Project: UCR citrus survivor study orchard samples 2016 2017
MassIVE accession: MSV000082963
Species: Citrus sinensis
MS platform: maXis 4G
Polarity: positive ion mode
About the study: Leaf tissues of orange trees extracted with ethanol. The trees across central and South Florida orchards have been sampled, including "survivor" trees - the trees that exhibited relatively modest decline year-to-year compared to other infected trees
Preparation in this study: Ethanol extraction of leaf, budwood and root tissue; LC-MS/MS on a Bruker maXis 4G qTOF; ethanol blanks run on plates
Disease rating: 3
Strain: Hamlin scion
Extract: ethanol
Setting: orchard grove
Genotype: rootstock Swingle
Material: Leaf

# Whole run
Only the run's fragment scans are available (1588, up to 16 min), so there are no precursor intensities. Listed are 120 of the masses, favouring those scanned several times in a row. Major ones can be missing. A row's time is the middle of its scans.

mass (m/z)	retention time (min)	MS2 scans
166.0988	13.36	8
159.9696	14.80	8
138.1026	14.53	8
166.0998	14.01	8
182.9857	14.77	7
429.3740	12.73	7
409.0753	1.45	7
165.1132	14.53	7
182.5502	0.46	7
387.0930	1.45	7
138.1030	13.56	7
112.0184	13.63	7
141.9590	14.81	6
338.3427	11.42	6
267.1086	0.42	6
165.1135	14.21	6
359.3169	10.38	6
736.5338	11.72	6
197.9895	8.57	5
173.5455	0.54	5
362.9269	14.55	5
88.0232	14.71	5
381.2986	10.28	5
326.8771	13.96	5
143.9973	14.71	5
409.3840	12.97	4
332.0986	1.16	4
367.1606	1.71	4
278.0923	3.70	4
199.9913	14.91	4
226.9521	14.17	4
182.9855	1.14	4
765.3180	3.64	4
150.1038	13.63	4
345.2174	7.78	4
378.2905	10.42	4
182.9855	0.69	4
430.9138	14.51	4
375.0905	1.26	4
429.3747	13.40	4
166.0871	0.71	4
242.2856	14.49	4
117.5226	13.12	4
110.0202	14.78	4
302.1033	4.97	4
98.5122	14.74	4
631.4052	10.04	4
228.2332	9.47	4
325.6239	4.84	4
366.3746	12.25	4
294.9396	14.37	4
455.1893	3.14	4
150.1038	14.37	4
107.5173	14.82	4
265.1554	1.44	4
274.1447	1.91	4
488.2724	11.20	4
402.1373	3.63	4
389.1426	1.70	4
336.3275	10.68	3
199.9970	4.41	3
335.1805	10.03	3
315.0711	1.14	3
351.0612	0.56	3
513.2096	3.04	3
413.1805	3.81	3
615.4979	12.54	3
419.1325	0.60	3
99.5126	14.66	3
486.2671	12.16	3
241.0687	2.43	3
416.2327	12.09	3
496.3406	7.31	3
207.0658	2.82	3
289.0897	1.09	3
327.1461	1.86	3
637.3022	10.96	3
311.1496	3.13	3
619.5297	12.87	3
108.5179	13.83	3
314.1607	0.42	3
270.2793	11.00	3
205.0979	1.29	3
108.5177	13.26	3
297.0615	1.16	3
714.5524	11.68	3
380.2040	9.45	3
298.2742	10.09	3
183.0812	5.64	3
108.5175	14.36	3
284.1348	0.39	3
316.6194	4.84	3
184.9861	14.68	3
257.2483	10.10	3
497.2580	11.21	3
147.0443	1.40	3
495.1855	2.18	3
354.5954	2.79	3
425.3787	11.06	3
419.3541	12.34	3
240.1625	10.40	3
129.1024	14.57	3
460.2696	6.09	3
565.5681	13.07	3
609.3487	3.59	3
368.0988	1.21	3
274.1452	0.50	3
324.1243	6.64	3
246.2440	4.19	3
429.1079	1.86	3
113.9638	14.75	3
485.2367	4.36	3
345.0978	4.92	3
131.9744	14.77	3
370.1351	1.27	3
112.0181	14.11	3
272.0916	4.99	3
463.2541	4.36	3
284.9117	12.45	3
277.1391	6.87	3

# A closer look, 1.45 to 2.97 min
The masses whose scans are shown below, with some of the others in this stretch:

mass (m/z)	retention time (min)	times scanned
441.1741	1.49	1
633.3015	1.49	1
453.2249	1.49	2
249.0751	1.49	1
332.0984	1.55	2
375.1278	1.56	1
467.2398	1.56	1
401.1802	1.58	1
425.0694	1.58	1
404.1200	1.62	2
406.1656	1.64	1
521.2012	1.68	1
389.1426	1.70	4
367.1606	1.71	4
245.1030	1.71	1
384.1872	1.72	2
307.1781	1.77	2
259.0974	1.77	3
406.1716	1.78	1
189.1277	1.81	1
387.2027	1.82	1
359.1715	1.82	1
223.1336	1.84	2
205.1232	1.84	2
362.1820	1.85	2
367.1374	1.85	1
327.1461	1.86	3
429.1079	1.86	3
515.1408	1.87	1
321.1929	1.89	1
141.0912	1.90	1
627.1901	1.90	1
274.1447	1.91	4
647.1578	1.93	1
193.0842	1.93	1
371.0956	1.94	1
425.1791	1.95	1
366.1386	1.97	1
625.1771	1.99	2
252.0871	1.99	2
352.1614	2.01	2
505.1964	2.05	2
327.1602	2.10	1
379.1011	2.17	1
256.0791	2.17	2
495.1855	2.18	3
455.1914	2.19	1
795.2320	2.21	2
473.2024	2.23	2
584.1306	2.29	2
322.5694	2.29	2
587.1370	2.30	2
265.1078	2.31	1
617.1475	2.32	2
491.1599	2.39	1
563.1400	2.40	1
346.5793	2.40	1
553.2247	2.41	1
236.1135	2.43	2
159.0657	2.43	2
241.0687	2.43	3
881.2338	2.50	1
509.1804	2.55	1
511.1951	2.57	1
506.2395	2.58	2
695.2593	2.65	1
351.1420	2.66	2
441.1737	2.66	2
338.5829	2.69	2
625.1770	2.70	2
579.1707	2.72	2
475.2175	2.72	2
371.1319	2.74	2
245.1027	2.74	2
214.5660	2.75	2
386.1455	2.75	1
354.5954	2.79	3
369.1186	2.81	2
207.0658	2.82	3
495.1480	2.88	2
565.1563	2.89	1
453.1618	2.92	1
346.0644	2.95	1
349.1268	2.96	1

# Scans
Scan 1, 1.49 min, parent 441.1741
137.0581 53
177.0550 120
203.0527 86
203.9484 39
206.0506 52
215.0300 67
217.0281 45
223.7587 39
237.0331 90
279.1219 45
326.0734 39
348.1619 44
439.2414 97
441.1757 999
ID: Precursor loses C6H10O5 to 279.1219.

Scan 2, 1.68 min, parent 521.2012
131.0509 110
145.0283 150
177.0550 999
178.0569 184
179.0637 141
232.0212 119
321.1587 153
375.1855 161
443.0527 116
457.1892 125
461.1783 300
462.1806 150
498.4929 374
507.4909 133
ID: Ion formula probably C26H33O11+.

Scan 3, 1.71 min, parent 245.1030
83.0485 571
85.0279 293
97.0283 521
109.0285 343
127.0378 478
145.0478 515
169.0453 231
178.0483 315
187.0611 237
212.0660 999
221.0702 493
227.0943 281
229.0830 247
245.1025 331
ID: Ion formula probably C11H17O6+.
Peaks:
- 83.0485 C5H7O+
- 85.0279 C4H5O2+
- 97.0283 C5H5O2+
- 109.0285 C6H5O2+
- 127.0378 C6H7O3+
- 187.0611 C8H11O5+ loss of C3H6O
- 245.1025 precursor

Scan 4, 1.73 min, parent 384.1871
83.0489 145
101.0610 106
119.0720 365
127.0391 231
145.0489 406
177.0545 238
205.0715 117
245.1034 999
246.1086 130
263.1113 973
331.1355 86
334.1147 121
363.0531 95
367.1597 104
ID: Composition C15H30NO10+; not identified further. Class: Saccharolipids.
Peaks:
- 83.0489 C5H7O+
- 127.0391 C6H7O3+
- 145.0489 C6H9O4+
- 177.0545 C10H9O3+
- 205.0715 C8H13O6+
- 263.1113 C11H19O7+
- 331.1355 C15H23O8+ loss of 2 H2O + NH3
- 367.1597 C15H27O10+ loss of NH3

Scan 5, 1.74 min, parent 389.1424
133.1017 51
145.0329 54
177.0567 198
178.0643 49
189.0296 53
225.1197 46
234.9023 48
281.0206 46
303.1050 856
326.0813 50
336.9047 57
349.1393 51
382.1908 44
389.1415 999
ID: C15H26NaO10+; most likely C15H26O10 as [M+Na]+. No structure assigned. This scan alone may not settle the call.
Peaks:
- 133.1017 C10H13+
- 389.1415 precursor

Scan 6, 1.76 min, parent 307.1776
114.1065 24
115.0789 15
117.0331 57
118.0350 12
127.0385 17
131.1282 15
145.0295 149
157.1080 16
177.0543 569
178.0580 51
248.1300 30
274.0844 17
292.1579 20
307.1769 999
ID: [M+H]+ of C15H22N4O3, probably Feruloyl agmatine, COc1cc(C=CC(=O)NCCCCNC(=N)N)ccc1O. Class: Cinnamic acids and derivatives.
Candidates for C15H22N4O3 [M+H]+, with the chance of each:
- Feruloyl agmatine, COc1cc(C=CC(=O)NCCCCNC(=N)N)ccc1O: 83%
- other: 17%
Peaks:
- 117.0331 C8H5O+
- 145.0295 C9H5O2+
- 177.0543 C10H9O3+ feruloyl acylium
- 248.1300 C14H18NO3+ (*CCCCNC(=O)C=Cc1ccc(O)c(OC)c1)
- 307.1769 precursor

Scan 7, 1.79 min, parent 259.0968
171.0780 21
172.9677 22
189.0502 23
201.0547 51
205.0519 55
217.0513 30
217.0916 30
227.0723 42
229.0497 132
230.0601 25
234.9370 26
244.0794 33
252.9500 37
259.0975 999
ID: Composition C15H15O4+; not identified further.

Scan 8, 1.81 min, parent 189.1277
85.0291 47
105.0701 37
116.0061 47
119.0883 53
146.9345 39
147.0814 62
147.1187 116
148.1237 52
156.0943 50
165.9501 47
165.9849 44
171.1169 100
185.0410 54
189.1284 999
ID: Ion formula probably C13H17O+.

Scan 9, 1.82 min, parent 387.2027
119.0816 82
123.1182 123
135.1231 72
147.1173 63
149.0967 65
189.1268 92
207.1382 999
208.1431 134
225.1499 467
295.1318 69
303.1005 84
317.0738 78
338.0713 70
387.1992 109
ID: C19H31O8+; most likely C19H30O8 as [M+H]+. No structure assigned. This scan alone may not settle the call.
Peaks:
- 147.1173 C11H15+
- 149.0967 C10H13O+
- 189.1268 C13H17O+
- 207.1382 C13H19O2+
- 225.1499 C13H21O3+
- 387.1992 precursor

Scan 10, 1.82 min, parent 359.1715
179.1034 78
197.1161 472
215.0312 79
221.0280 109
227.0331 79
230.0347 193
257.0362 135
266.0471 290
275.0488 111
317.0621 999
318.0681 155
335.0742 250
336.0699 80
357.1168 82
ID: Ion formula probably C17H27O8+. This scan alone may not settle the call. Some main peaks are unassigned, so the spectrum may be mixed.

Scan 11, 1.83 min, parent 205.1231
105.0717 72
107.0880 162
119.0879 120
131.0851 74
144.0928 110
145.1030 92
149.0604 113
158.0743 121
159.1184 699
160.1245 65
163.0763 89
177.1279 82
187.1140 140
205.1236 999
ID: Composition C13H17O2+; not identified further. This scan alone may not settle the call.

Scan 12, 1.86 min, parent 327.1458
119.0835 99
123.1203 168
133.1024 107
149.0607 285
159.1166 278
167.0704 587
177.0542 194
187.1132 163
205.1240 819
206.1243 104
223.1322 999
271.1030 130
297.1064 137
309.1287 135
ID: By mass alone: 159.1166 C12H15+. Tentative formulas, best first: C15H24N2O4P+, score 0.10.

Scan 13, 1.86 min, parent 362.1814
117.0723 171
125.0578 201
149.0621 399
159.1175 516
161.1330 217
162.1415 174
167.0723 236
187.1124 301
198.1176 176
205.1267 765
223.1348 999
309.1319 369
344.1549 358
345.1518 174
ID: Composition C16H28NO8+; not identified further. This scan alone may not settle the call.

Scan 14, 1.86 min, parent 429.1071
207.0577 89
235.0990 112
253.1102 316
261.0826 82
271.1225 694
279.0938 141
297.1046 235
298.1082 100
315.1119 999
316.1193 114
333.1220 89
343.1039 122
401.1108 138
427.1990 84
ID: Precursor loses CO to 401.1108, C3H2O3 to 343.1039.

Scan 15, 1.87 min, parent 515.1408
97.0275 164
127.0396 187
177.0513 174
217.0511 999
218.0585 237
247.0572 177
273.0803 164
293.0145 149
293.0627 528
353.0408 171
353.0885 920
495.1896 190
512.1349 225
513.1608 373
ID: Composition C22H27O14+; not identified further. This scan alone may not settle the call.
Peaks:
- 97.0275 C5H5O2+
- 127.0396 C6H7O3+
- 217.0511 C12H9O4+
- 273.0803 C8H17O10+
- 293.0145 C9H9O11+
- 293.0627 C14H13O7+
- 353.0885 C16H17O9+

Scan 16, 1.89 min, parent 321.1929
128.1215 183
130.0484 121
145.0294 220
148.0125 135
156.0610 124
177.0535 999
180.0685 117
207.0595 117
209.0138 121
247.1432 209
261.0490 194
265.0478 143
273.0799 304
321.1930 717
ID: Composition C16H25N4O3+; not identified further. This scan alone may not settle the call.

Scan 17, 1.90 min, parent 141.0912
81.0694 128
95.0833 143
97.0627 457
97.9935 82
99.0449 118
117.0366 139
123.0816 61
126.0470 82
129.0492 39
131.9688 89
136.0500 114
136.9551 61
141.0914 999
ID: Composition C8H13O2+; not identified further.

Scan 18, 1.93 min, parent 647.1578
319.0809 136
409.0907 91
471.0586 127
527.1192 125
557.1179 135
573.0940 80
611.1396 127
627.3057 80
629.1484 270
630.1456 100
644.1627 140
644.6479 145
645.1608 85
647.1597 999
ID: Ion formula probably C28H32NaO16+.
Candidates for C28H32O16 [M+Na]+, with the chance of each:
- COc1ccc(-c2cc(=O)c3c(O)c(C4OC(CO)C(O)C(O)C4O)c(O)c(C4OC(CO)C(O)C(O)C4O)c3o2)cc1O: 4%
- COc1cc(-c2cc(=O)c3c(O)c(C4OC(CO)C(O)C(O)C4O)c(O)c(C4OC(CO)C(O)C(O)C4O)c3o2)ccc1O: 3%
- 3,8-Di-C-glucopyranosyldiosmetin, COc1ccc(-c2oc3c(C4OC(CO)C(O)C(O)C4O)c(O)cc(O)c3c(=O)c2C2OC(CO)C(O)C(O)C2O)cc1O: 3%
- other: 90%
Peaks:
- 557.1179 C23H25O16+ loss of C5H7Na
- 629.1484 C28H30NaO15+ loss of H2O
- 647.1597 precursor

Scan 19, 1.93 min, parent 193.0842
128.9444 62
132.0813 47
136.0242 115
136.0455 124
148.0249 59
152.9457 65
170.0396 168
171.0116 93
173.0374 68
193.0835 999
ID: Ion formula probably C9H14NaO3+. This scan alone may not settle the call.

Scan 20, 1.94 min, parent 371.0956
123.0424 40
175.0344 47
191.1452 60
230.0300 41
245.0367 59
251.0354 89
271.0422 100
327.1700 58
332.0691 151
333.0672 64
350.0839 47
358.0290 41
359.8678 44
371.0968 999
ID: Ion formula probably C14H20NaO10+. Another ion of the same compound would help confirm this.

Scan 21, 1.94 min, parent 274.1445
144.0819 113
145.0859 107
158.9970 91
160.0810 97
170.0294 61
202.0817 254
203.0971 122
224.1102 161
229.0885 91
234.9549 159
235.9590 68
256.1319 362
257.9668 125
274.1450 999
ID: Ion formula probably C16H20NO3+.

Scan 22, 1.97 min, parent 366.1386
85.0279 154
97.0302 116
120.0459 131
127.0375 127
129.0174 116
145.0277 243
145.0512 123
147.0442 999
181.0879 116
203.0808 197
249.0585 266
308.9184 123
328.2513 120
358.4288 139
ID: C14H24NO10+; most likely C14H20O10 as [M+NH4]+. No structure assigned. This scan alone may not settle the call.
Peaks:
- 85.0279 C4H5O2+
- 127.0375 C6H7O3+
- 129.0174 C5H5O4+
- 145.0277 C9H5O2+
- 147.0442 C9H7O2+
- 249.0585 C9H13O8+

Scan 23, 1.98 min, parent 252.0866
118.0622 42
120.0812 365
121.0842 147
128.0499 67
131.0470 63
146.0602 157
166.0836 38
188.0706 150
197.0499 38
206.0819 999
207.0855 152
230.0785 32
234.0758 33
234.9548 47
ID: [M+H]+ of C12H13NO5, probably n-carboxyacetyl-d-phenylalanine, O=C(O)CC(=O)NC(Cc1ccccc1)C(=O)O. Class: Carboxylic acids and derivatives.
Candidates for C12H13NO5 [M+H]+, with the chance of each:
- n-carboxyacetyl-d-phenylalanine, O=C(O)CC(=O)NC(Cc1ccccc1)C(=O)O: 71%
- other: 29%
Peaks:
- 120.0812 C8H10N+ phenylalanine immonium
- 128.0499 C9H6N+
- 146.0602 C9H8NO+
- 188.0706 C11H10NO2+ loss of CH2O2 + H2O
- 206.0819 C11H12NO3+ loss of CH2O2

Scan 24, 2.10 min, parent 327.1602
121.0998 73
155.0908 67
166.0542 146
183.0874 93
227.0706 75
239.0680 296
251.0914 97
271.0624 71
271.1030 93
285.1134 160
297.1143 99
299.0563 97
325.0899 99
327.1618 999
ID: Ion formula probably C20H23O4+.

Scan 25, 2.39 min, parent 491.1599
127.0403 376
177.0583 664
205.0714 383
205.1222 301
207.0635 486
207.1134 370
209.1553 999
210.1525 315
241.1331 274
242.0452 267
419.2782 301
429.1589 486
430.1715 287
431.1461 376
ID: No confident match or formula.

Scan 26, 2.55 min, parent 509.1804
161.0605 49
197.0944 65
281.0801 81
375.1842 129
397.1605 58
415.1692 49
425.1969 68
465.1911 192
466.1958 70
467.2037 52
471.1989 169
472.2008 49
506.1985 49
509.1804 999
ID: Precursor loses CO2 to 465.1911.

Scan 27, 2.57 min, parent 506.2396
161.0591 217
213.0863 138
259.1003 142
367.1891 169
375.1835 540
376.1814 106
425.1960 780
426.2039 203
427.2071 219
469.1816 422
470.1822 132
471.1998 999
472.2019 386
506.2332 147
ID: Ion formula probably C26H36NO9+.
Peaks:
- 161.0591 C10H9O2+
- 259.1003 C8H19O9+
- 367.1891 C23H27O4+
- 425.1960 C25H29O6+
- 427.2071 C25H31O6+ loss of CH5NO3
- 471.1998 C26H31O8+ loss of H2O + NH3
- 506.2332 precursor

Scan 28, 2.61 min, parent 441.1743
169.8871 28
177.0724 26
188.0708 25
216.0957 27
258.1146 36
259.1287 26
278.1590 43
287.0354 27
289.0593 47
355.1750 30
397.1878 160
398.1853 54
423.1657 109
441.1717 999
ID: Ion formula probably C19H30NaO10+. This scan alone may not settle the call.

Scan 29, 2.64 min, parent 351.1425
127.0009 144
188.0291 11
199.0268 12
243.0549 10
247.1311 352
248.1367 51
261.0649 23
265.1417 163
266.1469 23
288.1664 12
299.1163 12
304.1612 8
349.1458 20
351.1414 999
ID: C16H24NaO7+; most likely C16H24O7 as [M+Na]+. No structure assigned.
Peaks:
- 127.0009 C3H4NaO4+
- 265.1417 C13H22NaO4+ loss of C3H2O3
- 351.1414 precursor

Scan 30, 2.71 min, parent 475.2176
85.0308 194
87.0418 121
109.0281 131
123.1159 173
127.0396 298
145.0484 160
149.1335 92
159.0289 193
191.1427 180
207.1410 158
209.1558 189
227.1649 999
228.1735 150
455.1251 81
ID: C22H35O11+; most likely C22H34O11 as [M+H]+. No structure assigned.
Peaks:
- 109.0281 C6H5O2+
- 123.1159 C9H15+
- 127.0396 C6H7O3+
- 145.0484 C6H9O4+
- 149.1335 C11H17+
- 159.0289 C6H7O5+
- 191.1427 C13H19O+
- 227.1649 C13H23O3+

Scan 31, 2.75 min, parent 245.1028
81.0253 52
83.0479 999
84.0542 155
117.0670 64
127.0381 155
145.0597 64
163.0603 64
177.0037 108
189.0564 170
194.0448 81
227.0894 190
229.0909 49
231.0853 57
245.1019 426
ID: Tentative formulas, best first: C12H13N4O2+, score 0.42.

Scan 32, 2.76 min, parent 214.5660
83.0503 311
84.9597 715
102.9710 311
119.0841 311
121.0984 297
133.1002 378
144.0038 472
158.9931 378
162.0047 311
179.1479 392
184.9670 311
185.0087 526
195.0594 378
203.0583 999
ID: Unassigned.

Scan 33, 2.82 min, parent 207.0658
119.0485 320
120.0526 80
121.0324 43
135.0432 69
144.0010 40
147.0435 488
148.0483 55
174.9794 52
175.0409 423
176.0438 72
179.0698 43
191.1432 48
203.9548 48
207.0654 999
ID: [M+H-H2O]+ of C11H12O5; best candidate, uncertain: Sinapic acid, COc1cc(C=CC(=O)O)cc(OC)c1O. This scan alone may not settle the call.
Candidates for C11H12O5 [M+H-H2O]+, with the chance of each:
- Sinapic acid, COc1cc(C=CC(=O)O)cc(OC)c1O: 61%
- other: 39%
Peaks:
- 119.0485 C8H7O+ loss of C3H4O3
- 135.0432 C8H7O2+ loss of C3H4O2
- 147.0435 C9H7O2+ loss of C2H4O2
- 179.0698 C10H11O3+ loss of CO
- 207.0654 precursor

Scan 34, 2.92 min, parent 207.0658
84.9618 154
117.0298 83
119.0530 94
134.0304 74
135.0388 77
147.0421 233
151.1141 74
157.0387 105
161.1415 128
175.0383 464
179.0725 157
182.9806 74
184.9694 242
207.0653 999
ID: Composition C11H11O4+; not identified further. Possibly formed in the source.

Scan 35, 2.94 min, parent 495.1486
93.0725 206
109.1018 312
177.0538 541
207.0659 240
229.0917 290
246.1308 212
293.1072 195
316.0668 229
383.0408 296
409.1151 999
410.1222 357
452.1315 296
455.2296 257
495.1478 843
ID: C21H28NaO12+; most likely C21H28O12 as [M+Na]+. No structure assigned. This scan alone may not settle the call.
Candidates for C21H28O12 [M+Na]+, with the chance of each:
- COc1cc(C=CC(=O)OCC2OC(OC(C)(C)C(=O)O)C(O)C(O)C2O)cc(OC)c1O: 40%
- other: 60%
Peaks:
- 109.1018 C8H13+
- 177.0538 C10H9O3+
- 207.0659 C11H11O4+
- 229.0917 C7H17O8+
- 409.1151 C19H21O10+
- 495.1478 precursor

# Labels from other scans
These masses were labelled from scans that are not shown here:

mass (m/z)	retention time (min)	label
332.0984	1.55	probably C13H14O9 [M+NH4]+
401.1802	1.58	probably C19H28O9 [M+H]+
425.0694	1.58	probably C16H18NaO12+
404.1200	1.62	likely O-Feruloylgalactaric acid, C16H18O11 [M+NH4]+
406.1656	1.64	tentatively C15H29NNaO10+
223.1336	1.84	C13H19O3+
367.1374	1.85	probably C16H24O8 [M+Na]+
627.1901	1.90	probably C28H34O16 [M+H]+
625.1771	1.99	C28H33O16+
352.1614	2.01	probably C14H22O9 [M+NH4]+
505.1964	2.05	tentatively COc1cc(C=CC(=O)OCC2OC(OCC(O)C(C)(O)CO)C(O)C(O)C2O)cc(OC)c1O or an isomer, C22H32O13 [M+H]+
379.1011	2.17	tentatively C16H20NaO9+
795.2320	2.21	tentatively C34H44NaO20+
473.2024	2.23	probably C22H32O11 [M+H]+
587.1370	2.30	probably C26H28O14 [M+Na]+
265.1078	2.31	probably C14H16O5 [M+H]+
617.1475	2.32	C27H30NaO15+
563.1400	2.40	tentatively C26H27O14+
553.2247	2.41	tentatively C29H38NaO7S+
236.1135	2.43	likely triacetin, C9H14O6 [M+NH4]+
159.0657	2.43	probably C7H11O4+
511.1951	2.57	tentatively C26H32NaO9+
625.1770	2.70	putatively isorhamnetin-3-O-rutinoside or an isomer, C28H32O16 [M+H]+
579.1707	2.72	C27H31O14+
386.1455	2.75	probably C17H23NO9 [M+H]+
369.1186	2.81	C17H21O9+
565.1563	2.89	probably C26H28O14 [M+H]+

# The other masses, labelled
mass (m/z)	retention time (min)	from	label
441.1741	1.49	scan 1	unlabelled
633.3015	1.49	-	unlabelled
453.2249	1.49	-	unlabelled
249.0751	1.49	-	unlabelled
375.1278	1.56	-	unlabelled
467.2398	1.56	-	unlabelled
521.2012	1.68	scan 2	tentatively C26H33O11+
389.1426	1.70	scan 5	probably C15H26O10 [M+Na]+
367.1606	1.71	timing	probably [M+H]+ of the molecule that gives 389.1426 (C15H26O10)
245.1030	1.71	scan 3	tentatively C11H17O6+
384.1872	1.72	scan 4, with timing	probably [M+NH4]+ of the molecule that gives 389.1426 (C15H26O10)
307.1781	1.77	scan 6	likely Feruloyl agmatine, C15H22N4O3 [M+H]+
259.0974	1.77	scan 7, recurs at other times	probably C15H15O4+ (perhaps background, or a peak's tail)
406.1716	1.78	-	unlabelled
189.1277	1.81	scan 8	tentatively C13H17O+
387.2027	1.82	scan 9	probably C19H30O8 [M+H]+
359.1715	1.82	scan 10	tentatively C17H27O8+ (the spectrum may be mixed)
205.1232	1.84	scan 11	probably C13H17O2+
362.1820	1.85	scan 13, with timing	probably [M+NH4]+ of the molecule that gives 367.1374 (C16H24O8)
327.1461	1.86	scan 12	unlabelled
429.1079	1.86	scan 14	unlabelled
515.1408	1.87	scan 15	probably C22H27O14+
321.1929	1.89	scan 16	probably C16H25N4O3+
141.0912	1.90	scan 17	probably C8H13O2+
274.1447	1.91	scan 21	tentatively C16H20NO3+
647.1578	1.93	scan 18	tentatively C28H32NaO16+
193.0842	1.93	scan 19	tentatively C9H14NaO3+
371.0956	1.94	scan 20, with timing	probably [M+Na]+ of the molecule that gives 366.1386 (C14H20O10)
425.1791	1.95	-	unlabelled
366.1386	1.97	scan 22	probably C14H20O10 [M+NH4]+
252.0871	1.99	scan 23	likely n-carboxyacetyl-d-phenylalanine, C12H13NO5 [M+H]+
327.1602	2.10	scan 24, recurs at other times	tentatively C20H23O4+ (perhaps background, or a peak's tail)
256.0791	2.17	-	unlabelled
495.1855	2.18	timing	probably [M+Na]+ of the molecule that gives 473.2024 (C22H32O11)
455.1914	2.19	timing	probably [M+H-H2O]+ of the molecule that gives 473.2024 (C22H32O11)
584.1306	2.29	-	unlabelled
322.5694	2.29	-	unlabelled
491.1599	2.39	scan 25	unlabelled
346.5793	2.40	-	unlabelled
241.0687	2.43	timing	probably [M+Na]+ of the molecule that gives 236.1135 (likely triacetin)
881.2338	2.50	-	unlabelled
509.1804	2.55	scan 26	unlabelled
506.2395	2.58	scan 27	tentatively C26H36NO9+
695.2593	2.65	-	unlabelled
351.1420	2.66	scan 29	probably C16H24O7 [M+Na]+
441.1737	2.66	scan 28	tentatively C19H30NaO10+
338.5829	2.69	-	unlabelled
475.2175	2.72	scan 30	probably C22H34O11 [M+H]+
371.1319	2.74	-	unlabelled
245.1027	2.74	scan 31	unlabelled
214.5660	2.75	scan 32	unlabelled
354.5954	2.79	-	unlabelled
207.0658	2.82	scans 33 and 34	tentatively Sinapic acid, C11H12O5 [M+H-H2O]+
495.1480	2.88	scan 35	probably C21H28O12 [M+Na]+
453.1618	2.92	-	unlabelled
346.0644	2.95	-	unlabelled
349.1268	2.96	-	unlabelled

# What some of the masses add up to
- At 1.70 min, 3 masses probably come from one molecule, C15H26O10: 389.1426 [M+Na]+, 367.1606 [M+H]+ and 384.1872 [M+NH4]+.
- At 1.85 min, 2 masses probably come from one molecule, C16H24O8: 367.1374 [M+Na]+ and 362.1820 [M+NH4]+.
- At 1.97 min, 2 masses probably come from one molecule, C14H20O10: 366.1386 [M+NH4]+ and 371.0956 [M+Na]+.
- At 2.23 min, 3 masses probably come from one molecule, C22H32O11: 473.2024 [M+H]+, 495.1855 [M+Na]+ and 455.1914 [M+H-H2O]+.
- At 2.43 min, 2 masses probably come from one molecule, likely triacetin (C9H14O6): 236.1135 [M+NH4]+ and 241.0687 [M+Na]+.